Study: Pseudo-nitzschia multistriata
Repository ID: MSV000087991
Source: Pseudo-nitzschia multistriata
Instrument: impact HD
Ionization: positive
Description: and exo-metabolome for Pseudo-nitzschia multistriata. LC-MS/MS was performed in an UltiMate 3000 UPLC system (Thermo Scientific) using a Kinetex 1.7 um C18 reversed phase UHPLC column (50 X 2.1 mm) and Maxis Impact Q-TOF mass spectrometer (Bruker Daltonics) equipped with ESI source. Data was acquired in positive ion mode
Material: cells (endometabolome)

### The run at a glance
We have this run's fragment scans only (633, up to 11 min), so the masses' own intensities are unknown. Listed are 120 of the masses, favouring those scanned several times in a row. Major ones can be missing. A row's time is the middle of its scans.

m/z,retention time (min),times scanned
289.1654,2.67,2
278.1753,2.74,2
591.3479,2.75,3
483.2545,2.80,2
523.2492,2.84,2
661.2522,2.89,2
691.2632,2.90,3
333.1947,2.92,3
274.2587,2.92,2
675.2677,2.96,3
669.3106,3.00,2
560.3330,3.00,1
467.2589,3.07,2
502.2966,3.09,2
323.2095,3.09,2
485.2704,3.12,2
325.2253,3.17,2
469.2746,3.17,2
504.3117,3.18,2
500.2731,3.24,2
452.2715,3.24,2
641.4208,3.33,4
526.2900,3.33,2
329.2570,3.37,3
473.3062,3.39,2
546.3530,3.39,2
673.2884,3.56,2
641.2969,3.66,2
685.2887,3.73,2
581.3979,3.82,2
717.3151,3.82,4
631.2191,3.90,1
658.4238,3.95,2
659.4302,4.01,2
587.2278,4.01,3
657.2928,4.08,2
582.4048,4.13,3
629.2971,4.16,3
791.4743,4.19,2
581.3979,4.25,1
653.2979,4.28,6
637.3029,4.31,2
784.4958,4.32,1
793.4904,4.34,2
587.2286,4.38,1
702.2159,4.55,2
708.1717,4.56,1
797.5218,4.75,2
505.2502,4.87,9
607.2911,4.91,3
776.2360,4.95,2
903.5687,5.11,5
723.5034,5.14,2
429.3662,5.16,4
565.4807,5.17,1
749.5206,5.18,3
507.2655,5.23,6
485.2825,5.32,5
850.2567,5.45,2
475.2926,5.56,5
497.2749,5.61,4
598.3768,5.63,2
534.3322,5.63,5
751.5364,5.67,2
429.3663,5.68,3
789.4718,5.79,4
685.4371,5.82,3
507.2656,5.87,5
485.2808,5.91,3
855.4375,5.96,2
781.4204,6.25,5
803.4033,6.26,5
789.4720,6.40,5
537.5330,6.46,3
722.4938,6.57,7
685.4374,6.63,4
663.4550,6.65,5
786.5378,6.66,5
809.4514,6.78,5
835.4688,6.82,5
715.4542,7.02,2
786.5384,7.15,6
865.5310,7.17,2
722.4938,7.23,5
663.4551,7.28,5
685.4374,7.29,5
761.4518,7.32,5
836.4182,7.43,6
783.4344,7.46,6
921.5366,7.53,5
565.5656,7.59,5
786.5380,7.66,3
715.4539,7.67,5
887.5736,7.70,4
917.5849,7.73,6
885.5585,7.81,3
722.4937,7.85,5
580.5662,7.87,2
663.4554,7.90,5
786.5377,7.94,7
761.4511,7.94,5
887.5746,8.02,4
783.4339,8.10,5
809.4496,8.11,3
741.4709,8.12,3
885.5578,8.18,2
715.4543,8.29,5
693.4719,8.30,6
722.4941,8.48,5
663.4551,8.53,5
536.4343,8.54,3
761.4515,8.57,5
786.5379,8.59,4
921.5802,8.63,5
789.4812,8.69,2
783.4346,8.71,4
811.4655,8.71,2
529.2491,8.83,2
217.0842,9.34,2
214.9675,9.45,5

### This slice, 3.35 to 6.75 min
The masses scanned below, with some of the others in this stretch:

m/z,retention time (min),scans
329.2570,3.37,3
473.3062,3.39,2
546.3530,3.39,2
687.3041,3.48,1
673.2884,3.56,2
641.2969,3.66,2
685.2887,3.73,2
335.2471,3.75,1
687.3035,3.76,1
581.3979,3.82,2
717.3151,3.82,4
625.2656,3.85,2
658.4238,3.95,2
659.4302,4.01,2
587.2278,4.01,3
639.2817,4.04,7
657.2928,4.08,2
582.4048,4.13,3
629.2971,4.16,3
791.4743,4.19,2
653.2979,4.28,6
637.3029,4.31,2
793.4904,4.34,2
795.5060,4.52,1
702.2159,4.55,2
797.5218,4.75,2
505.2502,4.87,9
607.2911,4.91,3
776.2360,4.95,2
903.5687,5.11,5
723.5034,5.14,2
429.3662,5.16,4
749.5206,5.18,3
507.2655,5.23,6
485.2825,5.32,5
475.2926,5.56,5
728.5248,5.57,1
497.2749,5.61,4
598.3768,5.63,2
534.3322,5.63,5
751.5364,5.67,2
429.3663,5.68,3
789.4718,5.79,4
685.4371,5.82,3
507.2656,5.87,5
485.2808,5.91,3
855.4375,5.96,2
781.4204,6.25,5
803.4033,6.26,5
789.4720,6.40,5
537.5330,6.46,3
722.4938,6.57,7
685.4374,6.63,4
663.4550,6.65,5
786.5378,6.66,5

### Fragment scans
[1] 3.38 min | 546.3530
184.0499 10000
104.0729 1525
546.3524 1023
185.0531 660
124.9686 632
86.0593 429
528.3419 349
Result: Tentative formulas, best first: C26H54NNaO7P+ 0.70. Top candidate: [M+Na]+ of C26H54NO7P. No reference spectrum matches.

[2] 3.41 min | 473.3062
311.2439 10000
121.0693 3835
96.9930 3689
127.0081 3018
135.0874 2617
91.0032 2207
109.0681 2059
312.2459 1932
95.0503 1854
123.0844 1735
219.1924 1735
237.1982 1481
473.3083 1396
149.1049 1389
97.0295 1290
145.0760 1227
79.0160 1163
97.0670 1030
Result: Small ions: 145.0760 C9H9N2+. Formula: undetermined. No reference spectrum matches.

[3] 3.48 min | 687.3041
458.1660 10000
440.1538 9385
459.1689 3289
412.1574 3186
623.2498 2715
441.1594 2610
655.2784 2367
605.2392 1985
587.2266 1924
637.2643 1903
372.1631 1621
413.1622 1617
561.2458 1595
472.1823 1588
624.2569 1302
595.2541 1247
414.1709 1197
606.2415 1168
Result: Tentative composition C37H43N4O9+. This scan alone may not settle the call.
Peaks:
- 655.2784 C36H39N4O8+
- 637.2643 C36H37N4O7+
- 624.2569 C35H36N4O7+•
- 623.2498 C35H35N4O7+
- 605.2392 C35H33N4O6+
- 595.2541 C34H35N4O6+
- 587.2266 C34H35O9+
- 561.2458 C31H35N3O7+•
- 440.1538 C18H24N4O9+•
- 414.1709 C26H24NO4+
- 412.1574 C17H24N4O8+•

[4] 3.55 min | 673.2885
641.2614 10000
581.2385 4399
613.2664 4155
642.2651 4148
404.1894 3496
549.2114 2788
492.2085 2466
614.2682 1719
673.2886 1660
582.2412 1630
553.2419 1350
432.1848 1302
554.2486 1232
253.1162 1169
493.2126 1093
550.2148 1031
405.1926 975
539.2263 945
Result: Likely formula C36H40N4O9 ([M+H]+, ion C36H41N4O9+).
Peaks:
- 673.2886 C36H41N4O9+ precursor
- 641.2614 C35H37N4O8+
- 613.2664 C34H37N4O7+
- 581.2385 C33H33N4O6+
- 554.2486 C29H36N3O8+
- 549.2114 C31H33O9+
- 492.2085 C34H26N3O+
- 432.1848 C17H28N4O9+•

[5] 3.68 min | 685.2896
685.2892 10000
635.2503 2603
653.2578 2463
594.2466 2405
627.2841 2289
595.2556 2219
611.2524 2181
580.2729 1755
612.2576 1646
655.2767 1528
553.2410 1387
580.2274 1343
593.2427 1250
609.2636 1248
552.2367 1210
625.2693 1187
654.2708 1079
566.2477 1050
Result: Tentative composition C37H41N4O9+. This scan alone may not settle the call.
Peaks:
- 685.2892 C37H41N4O9+ precursor
- 655.2767 C36H39N4O8+
- 635.2503 C36H35N4O7+
- 611.2524 C36H37NO8+•
- 595.2556 C34H35N4O6+
- 593.2427 C36H35NO7+•
- 580.2274 C30H34N3O9+
- 566.2477 C30H36N3O8+
- 553.2410 C29H35N3O8+•

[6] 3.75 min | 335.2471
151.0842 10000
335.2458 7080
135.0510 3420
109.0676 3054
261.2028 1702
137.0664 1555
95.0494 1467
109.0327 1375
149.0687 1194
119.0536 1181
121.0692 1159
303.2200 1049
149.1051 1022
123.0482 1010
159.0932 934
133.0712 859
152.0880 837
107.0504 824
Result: Losses from the precursor: CH4O to 303.2200. Small ions: 95.0494 C6H7O+. Formula: undetermined. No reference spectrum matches.

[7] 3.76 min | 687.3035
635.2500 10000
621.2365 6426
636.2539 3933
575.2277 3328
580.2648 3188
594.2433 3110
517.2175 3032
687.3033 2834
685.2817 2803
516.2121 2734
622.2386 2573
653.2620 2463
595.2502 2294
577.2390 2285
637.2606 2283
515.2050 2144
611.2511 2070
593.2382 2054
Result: Tentative composition C37H43N4O9+. This spectrum alone may not be enough to confirm it.
Peaks:
- 687.3033 C37H43N4O9+ precursor
- 653.2620 C36H37N4O8+
- 635.2500 C36H35N4O7+
- 611.2511 C34H35N4O7+
- 594.2433 C31H36N3O9+
- 593.2382 C34H33N4O6+
- 580.2648 C31H38N3O8+
- 517.2175 C26H33N2O9+
- 516.2121 C29H30N3O6+

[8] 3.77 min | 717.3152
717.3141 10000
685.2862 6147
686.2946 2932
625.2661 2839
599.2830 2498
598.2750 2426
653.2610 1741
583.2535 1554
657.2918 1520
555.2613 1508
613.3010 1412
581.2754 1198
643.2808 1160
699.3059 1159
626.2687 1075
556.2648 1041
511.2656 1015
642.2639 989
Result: Losses from the precursor: CH4O to 685.2862, C2H4O2 to 657.2918, C6H10O5 to 555.2613. Formula: undetermined. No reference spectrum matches.

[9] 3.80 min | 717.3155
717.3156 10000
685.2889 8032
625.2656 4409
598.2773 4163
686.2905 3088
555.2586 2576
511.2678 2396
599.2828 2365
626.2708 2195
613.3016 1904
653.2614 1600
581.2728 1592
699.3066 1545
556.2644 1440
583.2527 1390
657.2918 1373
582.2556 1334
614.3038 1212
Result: Losses from the precursor: CH4O to 685.2889, C2H4O2 to 657.2918. Tentative formulas, best first: C39H49N4O5S2+ 0.78. Top candidate: [M+H]+ of C39H48N4O5S2. If C39H49N4O5S2+: assigned product ions: 685.2889 C38H45N4O4S2+, 657.2918 C37H45N4O3S2+, 653.2614 C37H41N4O3S2+, 625.2656 C36H41N4O2S2+, 614.3038 C36H44N3O4S+, 598.2773 C32H44N3O4S2+, 582.2556 C38H36N3OS+, 511.2678 C34H39O2S+. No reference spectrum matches.

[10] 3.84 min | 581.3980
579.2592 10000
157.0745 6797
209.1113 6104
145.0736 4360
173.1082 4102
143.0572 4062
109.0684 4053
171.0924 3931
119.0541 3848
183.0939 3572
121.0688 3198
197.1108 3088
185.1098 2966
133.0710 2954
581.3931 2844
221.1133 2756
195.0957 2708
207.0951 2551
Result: Formula: undetermined. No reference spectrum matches.

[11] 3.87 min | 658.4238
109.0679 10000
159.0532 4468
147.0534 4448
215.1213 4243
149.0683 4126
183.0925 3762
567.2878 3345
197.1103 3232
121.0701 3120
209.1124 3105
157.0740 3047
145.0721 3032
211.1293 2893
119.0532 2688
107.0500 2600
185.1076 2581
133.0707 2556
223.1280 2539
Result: Formula: undetermined. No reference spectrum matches.

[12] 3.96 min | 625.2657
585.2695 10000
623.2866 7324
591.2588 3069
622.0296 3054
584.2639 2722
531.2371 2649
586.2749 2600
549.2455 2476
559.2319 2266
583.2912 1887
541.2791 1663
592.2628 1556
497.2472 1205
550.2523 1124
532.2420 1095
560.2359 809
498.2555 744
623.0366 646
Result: Tentative composition C35H37N4O7+. This scan alone may not settle the call.

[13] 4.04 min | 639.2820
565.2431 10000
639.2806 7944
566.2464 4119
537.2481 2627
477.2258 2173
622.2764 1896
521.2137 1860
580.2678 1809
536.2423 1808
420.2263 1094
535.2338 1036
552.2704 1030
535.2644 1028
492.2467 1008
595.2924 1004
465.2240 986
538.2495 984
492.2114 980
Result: Likely formula C36H38N4O7 ([M+H]+, ion C36H39N4O7+). Class: Tetrapyrroles and derivatives.
Peaks:
- 639.2806 C36H39N4O7+ precursor
- 595.2924 C35H39N4O5+
- 565.2431 C33H33N4O5+
- 537.2481 C32H33N4O4+
- 536.2423 C34H34NO5+
- 535.2338 C32H31N4O4+
- 492.2114 C27H30N3O6+
- 420.2263 C22H32N2O6+•

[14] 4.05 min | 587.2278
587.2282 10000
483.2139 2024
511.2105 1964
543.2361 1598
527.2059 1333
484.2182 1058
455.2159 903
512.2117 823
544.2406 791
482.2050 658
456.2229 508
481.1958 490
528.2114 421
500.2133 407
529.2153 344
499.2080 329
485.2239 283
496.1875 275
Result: Losses from the precursor: CO2 to 543.2361, C2H4O2 to 527.2059. Tentative formulas, best first: C26H39N2O11S+ 0.27. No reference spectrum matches.

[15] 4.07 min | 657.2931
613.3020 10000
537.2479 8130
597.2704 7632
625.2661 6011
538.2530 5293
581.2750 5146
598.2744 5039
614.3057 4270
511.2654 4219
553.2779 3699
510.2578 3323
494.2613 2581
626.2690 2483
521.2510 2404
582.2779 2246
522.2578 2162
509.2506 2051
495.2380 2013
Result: Tentative composition C36H41N4O8+. This ion alone may not settle the call.
Peaks:
- 625.2661 C35H37N4O7+
- 613.3020 C35H41N4O6+
- 597.2704 C34H37N4O6+
- 581.2750 C34H37N4O5+
- 538.2530 C29H36N3O7+
- 521.2510 C29H35N3O6+•
- 509.2506 C28H35N3O6+•

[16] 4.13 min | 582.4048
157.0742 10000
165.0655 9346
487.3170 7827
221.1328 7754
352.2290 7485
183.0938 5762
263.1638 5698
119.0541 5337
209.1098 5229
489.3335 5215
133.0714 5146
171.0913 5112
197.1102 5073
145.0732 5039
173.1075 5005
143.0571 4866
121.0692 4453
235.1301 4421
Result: Small ions: 173.1075 C11H13N2+, 171.0913 C11H11N2+. Formula: undetermined. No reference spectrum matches.

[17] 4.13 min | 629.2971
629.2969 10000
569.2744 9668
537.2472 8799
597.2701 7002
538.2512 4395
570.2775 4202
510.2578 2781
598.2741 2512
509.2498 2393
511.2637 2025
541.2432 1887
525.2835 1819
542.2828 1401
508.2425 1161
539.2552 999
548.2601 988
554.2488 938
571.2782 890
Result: Losses from the precursor: CH4O to 597.2701, C2H4O2 to 569.2744. Formula: undetermined. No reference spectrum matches.

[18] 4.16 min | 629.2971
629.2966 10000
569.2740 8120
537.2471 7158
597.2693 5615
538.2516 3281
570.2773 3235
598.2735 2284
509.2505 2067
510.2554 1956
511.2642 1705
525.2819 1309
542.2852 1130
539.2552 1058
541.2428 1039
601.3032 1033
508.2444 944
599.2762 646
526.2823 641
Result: Losses from the precursor: CH4O to 597.2693, C2H4O2 to 569.2740. Formula: undetermined. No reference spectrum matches.

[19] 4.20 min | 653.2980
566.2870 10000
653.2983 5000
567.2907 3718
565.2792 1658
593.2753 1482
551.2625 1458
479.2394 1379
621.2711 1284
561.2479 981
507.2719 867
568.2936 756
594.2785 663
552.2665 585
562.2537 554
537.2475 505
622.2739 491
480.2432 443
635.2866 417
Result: Likely formula C37H40N4O7 ([M+H]+, ion C37H41N4O7+).

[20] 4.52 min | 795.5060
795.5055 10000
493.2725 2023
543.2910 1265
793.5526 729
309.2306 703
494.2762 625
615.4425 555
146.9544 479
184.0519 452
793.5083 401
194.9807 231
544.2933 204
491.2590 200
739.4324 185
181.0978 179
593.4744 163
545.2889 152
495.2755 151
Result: Losses from the precursor: C6H12O6 to 615.4425. Formula: undetermined. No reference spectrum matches.

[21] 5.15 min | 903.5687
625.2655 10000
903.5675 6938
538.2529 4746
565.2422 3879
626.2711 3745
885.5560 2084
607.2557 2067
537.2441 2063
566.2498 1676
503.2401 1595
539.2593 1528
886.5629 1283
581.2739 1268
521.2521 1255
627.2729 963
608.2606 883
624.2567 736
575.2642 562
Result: Tentatively C=Cc1c(C)c2cc3nc(c4c5nc(cc6[nH]c(cc1[nH]2)c(C)c6CC)C(C)=C5C(=O)OC4(O)C(=O)OC)C(CCC(=O)OCC=C(C)CCCC(C)CCCC(C)CCCC(C)C)C3C or a related isomer (C55H74N4O7, [M+H]+). This scan alone may not settle the call.
Peaks:
- 903.5675 C55H75N4O7+ precursor
- 886.5629 C55H74N4O6+•
- 625.2655 C35H37N4O7+
- 607.2557 C35H35N4O6+
- 581.2739 C34H37N4O5+
- 575.2642 C35H35N4O4+
- 539.2593 C38H35O3+
- 503.2401 C29H33N3O5+•

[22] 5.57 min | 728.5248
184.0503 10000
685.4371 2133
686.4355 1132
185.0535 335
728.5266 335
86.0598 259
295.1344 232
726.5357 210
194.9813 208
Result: Tentative composition C40H75NO8P+. This ion alone may not settle the call.

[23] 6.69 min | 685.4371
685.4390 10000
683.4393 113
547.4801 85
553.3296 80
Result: Tentative composition C42H63NaO4P+. This ion alone may not settle the call.

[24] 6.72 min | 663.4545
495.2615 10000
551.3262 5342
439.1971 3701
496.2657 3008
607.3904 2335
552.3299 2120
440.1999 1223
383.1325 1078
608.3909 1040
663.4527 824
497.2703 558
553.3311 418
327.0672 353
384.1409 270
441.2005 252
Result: Tentative composition C42H64O4P+. This ion alone may not settle the call.

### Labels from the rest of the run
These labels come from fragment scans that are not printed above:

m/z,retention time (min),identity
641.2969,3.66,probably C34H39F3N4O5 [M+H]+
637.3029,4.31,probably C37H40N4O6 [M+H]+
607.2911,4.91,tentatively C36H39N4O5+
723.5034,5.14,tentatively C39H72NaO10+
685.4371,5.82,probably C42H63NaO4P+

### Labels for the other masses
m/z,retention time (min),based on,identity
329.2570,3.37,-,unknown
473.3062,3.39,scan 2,unknown
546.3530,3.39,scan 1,unknown
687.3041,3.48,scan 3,tentatively C37H43N4O9+
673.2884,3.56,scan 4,probably C36H40N4O9 [M+H]+
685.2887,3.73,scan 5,tentatively C37H41N4O9+
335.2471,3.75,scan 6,unknown
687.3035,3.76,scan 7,tentatively C37H43N4O9+
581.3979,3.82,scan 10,unknown
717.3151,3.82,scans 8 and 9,unknown
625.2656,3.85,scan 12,tentatively C35H37N4O7+
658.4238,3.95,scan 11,unknown
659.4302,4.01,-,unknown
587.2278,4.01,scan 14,unknown
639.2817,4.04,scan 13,probably C36H38N4O7 [M+H]+
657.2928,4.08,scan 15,tentatively C36H41N4O8+
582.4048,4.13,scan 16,unknown
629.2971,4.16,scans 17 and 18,unknown
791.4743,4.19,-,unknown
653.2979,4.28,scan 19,probably C37H40N4O7 [M+H]+
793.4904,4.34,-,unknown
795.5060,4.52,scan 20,unknown
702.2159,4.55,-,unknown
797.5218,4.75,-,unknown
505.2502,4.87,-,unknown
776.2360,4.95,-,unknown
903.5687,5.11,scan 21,"tentatively C=Cc1c(C)c2cc3nc(c4c5nc(cc6[nH]c(cc1[nH]2)c(C)c6CC)C(C)=C5C(=O)OC4(O)C(=O)OC)C(CCC(=O)OCC=C(C)CCCC(C)CCCC(C)CCCC(C)C)C3C or an isomer, C55H74N4O7 [M+H]+"
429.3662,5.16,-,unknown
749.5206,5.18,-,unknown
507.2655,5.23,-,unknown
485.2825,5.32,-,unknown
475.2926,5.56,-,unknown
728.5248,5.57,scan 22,tentatively C40H75NO8P+
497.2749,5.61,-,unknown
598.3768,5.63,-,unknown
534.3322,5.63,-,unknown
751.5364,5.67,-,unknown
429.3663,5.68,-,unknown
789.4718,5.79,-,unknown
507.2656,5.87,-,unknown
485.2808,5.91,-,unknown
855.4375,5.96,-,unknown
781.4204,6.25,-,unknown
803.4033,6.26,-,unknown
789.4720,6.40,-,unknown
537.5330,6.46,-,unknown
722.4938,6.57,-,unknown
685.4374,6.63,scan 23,tentatively C42H63NaO4P+
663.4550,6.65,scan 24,tentatively C42H64O4P+
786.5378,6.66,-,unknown